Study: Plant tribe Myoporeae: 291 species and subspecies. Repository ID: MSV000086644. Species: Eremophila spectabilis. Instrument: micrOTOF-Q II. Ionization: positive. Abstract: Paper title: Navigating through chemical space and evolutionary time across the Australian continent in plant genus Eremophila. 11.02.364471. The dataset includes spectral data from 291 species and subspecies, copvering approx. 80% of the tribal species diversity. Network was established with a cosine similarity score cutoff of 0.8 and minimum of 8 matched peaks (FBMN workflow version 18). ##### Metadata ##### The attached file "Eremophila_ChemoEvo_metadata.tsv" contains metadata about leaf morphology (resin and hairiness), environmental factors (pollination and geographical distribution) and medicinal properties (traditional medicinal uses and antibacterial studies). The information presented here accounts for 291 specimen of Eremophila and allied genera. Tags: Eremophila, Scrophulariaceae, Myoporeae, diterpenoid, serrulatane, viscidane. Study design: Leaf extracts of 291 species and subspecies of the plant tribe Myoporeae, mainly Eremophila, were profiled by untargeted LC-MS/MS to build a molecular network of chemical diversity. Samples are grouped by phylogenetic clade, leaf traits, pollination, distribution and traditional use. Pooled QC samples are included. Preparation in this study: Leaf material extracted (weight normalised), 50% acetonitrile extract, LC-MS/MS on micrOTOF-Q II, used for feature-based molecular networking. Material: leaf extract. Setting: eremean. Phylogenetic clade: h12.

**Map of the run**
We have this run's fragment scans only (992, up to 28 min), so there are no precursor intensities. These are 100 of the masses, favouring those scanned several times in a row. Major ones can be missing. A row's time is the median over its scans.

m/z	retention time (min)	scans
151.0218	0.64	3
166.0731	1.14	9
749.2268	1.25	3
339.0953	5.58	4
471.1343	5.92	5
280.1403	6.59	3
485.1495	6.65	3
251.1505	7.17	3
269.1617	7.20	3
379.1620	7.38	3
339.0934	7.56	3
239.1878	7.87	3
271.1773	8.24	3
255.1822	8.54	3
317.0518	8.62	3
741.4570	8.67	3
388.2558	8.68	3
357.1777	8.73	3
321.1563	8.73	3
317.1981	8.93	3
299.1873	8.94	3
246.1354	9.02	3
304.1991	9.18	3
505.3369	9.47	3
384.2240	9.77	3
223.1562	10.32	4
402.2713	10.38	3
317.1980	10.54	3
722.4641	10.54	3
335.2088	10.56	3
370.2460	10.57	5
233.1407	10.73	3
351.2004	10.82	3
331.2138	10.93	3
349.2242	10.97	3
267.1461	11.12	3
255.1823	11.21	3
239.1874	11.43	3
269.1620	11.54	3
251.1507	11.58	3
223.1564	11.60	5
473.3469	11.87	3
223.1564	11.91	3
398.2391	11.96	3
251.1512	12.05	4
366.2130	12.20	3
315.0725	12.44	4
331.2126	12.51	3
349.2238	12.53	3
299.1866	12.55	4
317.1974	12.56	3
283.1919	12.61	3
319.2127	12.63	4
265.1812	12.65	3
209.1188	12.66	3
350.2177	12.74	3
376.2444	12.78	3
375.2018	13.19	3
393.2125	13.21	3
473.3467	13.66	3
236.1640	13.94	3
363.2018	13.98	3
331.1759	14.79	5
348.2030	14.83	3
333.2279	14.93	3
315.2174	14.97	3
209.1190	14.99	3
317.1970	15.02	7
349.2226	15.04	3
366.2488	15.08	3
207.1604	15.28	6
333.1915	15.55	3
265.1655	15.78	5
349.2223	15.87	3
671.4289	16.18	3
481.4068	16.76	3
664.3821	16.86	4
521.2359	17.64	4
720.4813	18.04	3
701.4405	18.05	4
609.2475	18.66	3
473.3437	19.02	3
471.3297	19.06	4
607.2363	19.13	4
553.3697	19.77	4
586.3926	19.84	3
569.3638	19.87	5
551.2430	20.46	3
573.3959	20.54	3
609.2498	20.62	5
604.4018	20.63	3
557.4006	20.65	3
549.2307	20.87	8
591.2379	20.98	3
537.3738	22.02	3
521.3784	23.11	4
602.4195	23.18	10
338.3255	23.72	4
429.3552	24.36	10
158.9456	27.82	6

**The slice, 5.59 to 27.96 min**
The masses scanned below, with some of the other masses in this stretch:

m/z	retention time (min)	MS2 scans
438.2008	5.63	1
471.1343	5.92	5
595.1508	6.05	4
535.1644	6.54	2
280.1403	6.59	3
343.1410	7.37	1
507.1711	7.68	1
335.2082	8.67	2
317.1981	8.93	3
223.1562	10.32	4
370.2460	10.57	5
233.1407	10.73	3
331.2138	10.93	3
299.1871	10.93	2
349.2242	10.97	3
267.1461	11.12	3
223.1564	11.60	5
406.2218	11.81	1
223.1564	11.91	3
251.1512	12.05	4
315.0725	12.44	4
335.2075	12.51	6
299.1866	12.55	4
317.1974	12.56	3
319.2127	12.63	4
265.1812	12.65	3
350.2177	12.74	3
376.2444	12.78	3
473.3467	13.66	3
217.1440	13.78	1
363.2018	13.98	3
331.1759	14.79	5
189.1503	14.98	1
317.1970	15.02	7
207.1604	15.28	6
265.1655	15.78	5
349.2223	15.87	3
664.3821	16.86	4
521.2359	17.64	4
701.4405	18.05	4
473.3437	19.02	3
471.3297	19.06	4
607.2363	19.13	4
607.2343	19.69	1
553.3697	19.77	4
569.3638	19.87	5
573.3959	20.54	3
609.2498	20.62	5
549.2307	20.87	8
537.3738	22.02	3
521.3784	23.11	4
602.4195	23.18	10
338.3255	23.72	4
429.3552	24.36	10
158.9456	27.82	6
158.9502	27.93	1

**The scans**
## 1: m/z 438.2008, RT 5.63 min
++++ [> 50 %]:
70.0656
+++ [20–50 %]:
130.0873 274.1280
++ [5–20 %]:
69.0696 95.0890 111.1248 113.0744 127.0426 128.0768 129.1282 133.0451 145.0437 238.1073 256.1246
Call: Best ion formula, uncertain: C24H28N3O5+. Confidence 0.51.
Fragment ions:
- 238.1073: C12H16NO4+
- 130.0873: C6H12NO2+
- 129.1282: C8H17O+
- 70.0656: C4H8N+
- 69.0696: C5H9+

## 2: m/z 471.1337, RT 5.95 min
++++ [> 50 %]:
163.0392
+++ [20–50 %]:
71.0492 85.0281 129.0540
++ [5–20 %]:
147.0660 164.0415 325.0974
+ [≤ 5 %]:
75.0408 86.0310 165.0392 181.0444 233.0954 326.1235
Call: Likely metal adduct ion. Confidence 0.58.

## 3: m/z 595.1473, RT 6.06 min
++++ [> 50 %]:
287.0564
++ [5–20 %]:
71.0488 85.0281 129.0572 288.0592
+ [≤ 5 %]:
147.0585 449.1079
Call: [M+H]+ of C30H26O13; a weak lead is Tiliroside, O=C(C=Cc1ccc(O)cc1)OCC1OC(Oc2c(-c3ccc(O)cc3)oc3cc(O)cc(O)c3c2=O)C(O)C(O)C1O or something close to it. Confidence 0.66. Likely class: Flavonoids.
Chance of each structure for C30H26O13 [M+H]+:
- Tiliroside, O=C(C=Cc1ccc(O)cc1)OCC1OC(Oc2c(-c3ccc(O)cc3)oc3cc(O)cc(O)c3c2=O)C(O)C(O)C1O (38%)
- other (62%)
Fragment ions:
- 287.0564: C15H11O6+
- 85.0281: C4H5O2+
- 71.0488: C4H7O+

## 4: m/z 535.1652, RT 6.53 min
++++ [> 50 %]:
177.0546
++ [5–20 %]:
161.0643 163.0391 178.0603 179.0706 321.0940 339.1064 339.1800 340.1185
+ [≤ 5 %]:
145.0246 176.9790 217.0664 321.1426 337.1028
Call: Ion C22H31O15+, likely [M+H]+ of C22H30O15; structure open. Confidence 0.82.
Chance of each structure for C22H30O15 [M+H]+:
- COc1ccc(C=CC(=O)OCC2OC(OCC(O)C(O)C(O)C(O)C(=O)O)C(O)C(O)C2O)cc1O (in silico) (13%)
- other (87%)
Fragment ions:
- 339.1800: C18H27O6+
- 339.1064: C16H19O8+
- 337.1028: C20H17O5+
- 321.0940: C16H17O7+
- 217.0664: C16H9O+
- 179.0706: C10H11O3+
- 177.0546: C10H9O3+
- 163.0391: C9H7O3+

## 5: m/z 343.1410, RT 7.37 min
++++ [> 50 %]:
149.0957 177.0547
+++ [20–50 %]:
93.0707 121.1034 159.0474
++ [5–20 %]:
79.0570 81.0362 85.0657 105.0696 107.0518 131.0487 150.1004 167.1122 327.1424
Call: Best ion formula, uncertain: C16H23O8+. A better scan would help confirm this. Confidence 0.62.
Fragment ions:
- 177.0547: C10H9O3+
- 149.0957: C10H13O+
- 131.0487: C9H7O+
- 105.0696: C8H9+
- 93.0707: C7H9+
- 85.0657: C5H9O+

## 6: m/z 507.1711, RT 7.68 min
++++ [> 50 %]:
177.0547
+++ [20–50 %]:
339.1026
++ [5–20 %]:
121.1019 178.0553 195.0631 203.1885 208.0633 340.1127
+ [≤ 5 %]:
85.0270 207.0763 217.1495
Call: Ion C21H31O14+, likely [M+H]+ of C21H30O14; structure open. Confidence 0.85. Likely class: Fatty Acyls.
Fragment ions:
- 195.0631: C10H11O4+
- 177.0547: C10H9O3+
- 85.0270: C4H5O2+

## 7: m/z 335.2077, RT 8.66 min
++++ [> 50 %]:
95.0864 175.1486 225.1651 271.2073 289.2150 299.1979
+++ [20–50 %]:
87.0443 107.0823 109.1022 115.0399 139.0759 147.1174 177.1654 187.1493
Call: Best ion formula, uncertain: C16H31O7+. This spectrum alone may not be enough to confirm it. Confidence 0.59.
Fragment ions:
- 187.1493: C14H19+
- 177.1654: C13H21+
- 175.1486: C13H19+
- 147.1174: C11H15+
- 139.0759: C8H11O2+
- 115.0399: C5H7O3+
- 109.1022: C8H13+
- 95.0864: C7H11+
- 87.0443: C4H7O2+

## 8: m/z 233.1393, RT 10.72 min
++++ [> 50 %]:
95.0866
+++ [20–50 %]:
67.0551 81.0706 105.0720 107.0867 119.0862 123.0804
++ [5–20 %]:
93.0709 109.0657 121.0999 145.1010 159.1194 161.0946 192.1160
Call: Best ion formula, uncertain: C11H21O5+. Confidence 0.51.
Fragment ions:
- 161.0946: C11H13O+
- 123.0804: C8H11O+
- 119.0862: C9H11+
- 109.0657: C7H9O+
- 107.0867: C8H11+
- 95.0866: C7H11+
- 93.0709: C7H9+
- 81.0706: C6H9+
- 67.0551: C5H7+

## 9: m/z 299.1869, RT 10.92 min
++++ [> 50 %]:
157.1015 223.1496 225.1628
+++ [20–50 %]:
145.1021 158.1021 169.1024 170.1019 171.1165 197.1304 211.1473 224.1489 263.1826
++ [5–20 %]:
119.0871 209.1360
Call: Best ion formula, uncertain: C16H27O5+. A better scan would help confirm this.

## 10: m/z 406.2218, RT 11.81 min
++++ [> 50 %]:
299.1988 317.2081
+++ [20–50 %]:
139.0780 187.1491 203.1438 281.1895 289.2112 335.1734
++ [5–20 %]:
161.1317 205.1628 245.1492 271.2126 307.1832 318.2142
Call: Best ion formula, uncertain: C22H32NO6+. Confidence 0.90.
Fragment ions:
- 317.2081: C20H29O3+ (C2H3NO3 lost)
- 299.1988: C20H27O2+
- 281.1895: C20H25O+
- 203.1438: C14H19O+
- 187.1491: C14H19+
- 161.1317: C12H17+

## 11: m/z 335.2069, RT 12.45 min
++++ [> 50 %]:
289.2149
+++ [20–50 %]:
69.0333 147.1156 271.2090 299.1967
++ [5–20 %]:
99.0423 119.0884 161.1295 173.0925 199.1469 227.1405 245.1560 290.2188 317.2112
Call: Best ion formula, uncertain: C16H31O7+. This spectrum alone may not be enough to confirm it. Much of the strong signal is not assigned to this ion.

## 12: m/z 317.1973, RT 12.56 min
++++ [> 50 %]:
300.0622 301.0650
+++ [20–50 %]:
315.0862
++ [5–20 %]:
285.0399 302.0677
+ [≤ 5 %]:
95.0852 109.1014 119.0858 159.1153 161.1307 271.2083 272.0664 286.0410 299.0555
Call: Best ion formula, uncertain: C16H29O6+. A better scan would help confirm this. Much of the strong signal is not assigned to this ion.

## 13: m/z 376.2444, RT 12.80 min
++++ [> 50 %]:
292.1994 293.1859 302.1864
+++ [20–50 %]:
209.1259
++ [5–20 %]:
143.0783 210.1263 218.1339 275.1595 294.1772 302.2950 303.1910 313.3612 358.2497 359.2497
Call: Best ion formula, uncertain: C22H34NO4+. A better scan would help confirm this.

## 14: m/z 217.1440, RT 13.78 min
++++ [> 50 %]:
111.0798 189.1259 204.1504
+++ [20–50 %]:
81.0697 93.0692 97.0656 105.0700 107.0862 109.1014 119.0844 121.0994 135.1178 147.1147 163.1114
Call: Best ion formula, uncertain: C11H21O4+. Confidence 0.60.
Fragment ions:
- 163.1114: C11H15O+ (3 H2O lost)
- 135.1178: C10H15+
- 119.0844: C9H11+
- 111.0798: C7H11O+
- 109.1014: C8H13+
- 107.0862: C8H11+
- 105.0700: C8H9+
- 97.0656: C6H9O+
- 93.0692: C7H9+
- 81.0697: C6H9+

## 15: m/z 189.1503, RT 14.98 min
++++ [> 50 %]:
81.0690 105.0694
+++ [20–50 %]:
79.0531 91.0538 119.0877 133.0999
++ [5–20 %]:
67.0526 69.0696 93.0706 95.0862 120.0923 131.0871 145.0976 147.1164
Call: Ion C10H21O3+, likely [M+H]+ of C10H20O3; structure open. Confidence 0.78.
Fragment ions:
- 105.0694: C8H9+
- 95.0862: C7H11+
- 93.0706: C7H9+
- 91.0538: C7H7+
- 81.0690: C6H9+
- 79.0531: C6H7+
- 69.0696: C5H9+
- 67.0526: C5H7+

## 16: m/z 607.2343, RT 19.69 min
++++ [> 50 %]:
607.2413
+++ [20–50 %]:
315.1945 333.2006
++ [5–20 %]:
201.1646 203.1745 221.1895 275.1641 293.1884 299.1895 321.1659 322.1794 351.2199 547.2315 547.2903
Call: Best ion formula, uncertain: C28H40NaO13+. A better scan would help confirm this. Confidence 0.82.
Fragment ions:
- 607.2413: C28H40NaO13+ precursor
- 351.2199: C20H31O5+
- 333.2006: C18H30NaO4+
- 201.1646: C15H21+

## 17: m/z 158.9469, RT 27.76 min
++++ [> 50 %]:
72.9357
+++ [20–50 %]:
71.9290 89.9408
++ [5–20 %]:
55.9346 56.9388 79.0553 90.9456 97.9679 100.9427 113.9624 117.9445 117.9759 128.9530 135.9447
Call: Likely inorganic or metal-containing ion. Confidence 0.80.

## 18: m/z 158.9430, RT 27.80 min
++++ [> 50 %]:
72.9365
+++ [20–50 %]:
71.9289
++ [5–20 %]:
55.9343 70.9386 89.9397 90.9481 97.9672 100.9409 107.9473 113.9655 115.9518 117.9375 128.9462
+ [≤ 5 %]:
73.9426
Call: Likely inorganic or metal-containing ion. Confidence 0.80.

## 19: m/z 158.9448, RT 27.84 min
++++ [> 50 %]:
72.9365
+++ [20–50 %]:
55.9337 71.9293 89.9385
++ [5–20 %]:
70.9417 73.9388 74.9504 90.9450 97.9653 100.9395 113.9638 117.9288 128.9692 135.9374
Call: Likely inorganic or metal-containing ion. Confidence 0.80.

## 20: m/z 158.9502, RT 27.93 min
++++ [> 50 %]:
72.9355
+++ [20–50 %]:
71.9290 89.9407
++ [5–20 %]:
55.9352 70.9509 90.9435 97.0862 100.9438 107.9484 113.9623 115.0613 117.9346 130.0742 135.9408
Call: Likely inorganic or metal-containing ion. Confidence 0.80.

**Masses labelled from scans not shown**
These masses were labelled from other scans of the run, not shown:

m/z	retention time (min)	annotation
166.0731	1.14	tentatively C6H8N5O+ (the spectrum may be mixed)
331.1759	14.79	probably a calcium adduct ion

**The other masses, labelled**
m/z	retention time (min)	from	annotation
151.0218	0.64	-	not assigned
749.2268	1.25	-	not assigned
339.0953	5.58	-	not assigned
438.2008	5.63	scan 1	tentatively C24H28N3O5+
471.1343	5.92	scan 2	probably a metal adduct ion
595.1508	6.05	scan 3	tentatively Tiliroside or an isomer, C30H26O13 [M+H]+
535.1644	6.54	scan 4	probably C22H30O15 [M+H]+
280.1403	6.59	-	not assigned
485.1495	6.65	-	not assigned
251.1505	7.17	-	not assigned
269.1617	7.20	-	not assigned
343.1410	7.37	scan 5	tentatively C16H23O8+
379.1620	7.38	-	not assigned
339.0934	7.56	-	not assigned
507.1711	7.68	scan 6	probably C21H30O14 [M+H]+
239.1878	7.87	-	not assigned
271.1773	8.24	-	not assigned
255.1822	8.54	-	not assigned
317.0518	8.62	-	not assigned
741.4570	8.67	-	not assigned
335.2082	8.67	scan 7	tentatively C16H31O7+
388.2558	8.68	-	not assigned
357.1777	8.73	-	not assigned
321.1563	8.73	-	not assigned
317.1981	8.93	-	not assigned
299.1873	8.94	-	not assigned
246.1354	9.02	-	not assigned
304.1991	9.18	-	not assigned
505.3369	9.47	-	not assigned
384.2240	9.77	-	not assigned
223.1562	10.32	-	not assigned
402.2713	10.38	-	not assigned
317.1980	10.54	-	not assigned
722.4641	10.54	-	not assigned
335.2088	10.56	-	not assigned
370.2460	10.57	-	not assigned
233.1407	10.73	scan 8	tentatively C11H21O5+
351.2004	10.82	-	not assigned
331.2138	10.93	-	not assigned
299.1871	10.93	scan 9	tentatively C16H27O5+
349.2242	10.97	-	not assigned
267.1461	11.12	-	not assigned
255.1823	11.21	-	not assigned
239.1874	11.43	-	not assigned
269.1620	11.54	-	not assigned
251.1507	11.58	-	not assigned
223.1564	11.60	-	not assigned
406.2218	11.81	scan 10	tentatively C22H32NO6+
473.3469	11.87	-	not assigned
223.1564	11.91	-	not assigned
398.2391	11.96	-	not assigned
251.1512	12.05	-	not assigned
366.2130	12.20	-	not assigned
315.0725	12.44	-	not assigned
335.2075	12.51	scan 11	tentatively C16H31O7+ (the spectrum may be mixed)
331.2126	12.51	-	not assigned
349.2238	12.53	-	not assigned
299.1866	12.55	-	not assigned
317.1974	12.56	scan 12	tentatively C16H29O6+ (the spectrum may be mixed)
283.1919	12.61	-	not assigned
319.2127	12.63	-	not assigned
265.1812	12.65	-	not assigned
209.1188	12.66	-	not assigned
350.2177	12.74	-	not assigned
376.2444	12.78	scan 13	tentatively C22H34NO4+
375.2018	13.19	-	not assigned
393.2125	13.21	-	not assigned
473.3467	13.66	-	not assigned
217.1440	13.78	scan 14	tentatively C11H21O4+
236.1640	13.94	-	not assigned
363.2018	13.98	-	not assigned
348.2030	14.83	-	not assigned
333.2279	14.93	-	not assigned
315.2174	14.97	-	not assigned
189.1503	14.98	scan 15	probably C10H20O3 [M+H]+
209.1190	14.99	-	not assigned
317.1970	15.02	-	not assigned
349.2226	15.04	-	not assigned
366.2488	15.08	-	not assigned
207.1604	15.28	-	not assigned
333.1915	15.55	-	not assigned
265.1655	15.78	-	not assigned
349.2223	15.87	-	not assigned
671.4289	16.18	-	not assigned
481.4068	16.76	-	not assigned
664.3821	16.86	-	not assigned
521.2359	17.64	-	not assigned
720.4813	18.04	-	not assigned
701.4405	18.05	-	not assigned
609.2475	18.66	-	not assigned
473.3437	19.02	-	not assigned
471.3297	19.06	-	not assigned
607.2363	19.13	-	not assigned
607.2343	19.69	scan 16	tentatively C28H40NaO13+
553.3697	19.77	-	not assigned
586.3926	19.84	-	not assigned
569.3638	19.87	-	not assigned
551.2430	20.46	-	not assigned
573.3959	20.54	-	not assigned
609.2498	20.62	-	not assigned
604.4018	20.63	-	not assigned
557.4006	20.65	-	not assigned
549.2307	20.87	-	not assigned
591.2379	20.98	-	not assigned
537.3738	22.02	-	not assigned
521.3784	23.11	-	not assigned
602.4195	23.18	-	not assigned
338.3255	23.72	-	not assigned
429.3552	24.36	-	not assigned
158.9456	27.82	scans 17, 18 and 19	probably an inorganic or metal-containing ion
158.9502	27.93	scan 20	probably an inorganic or metal-containing ion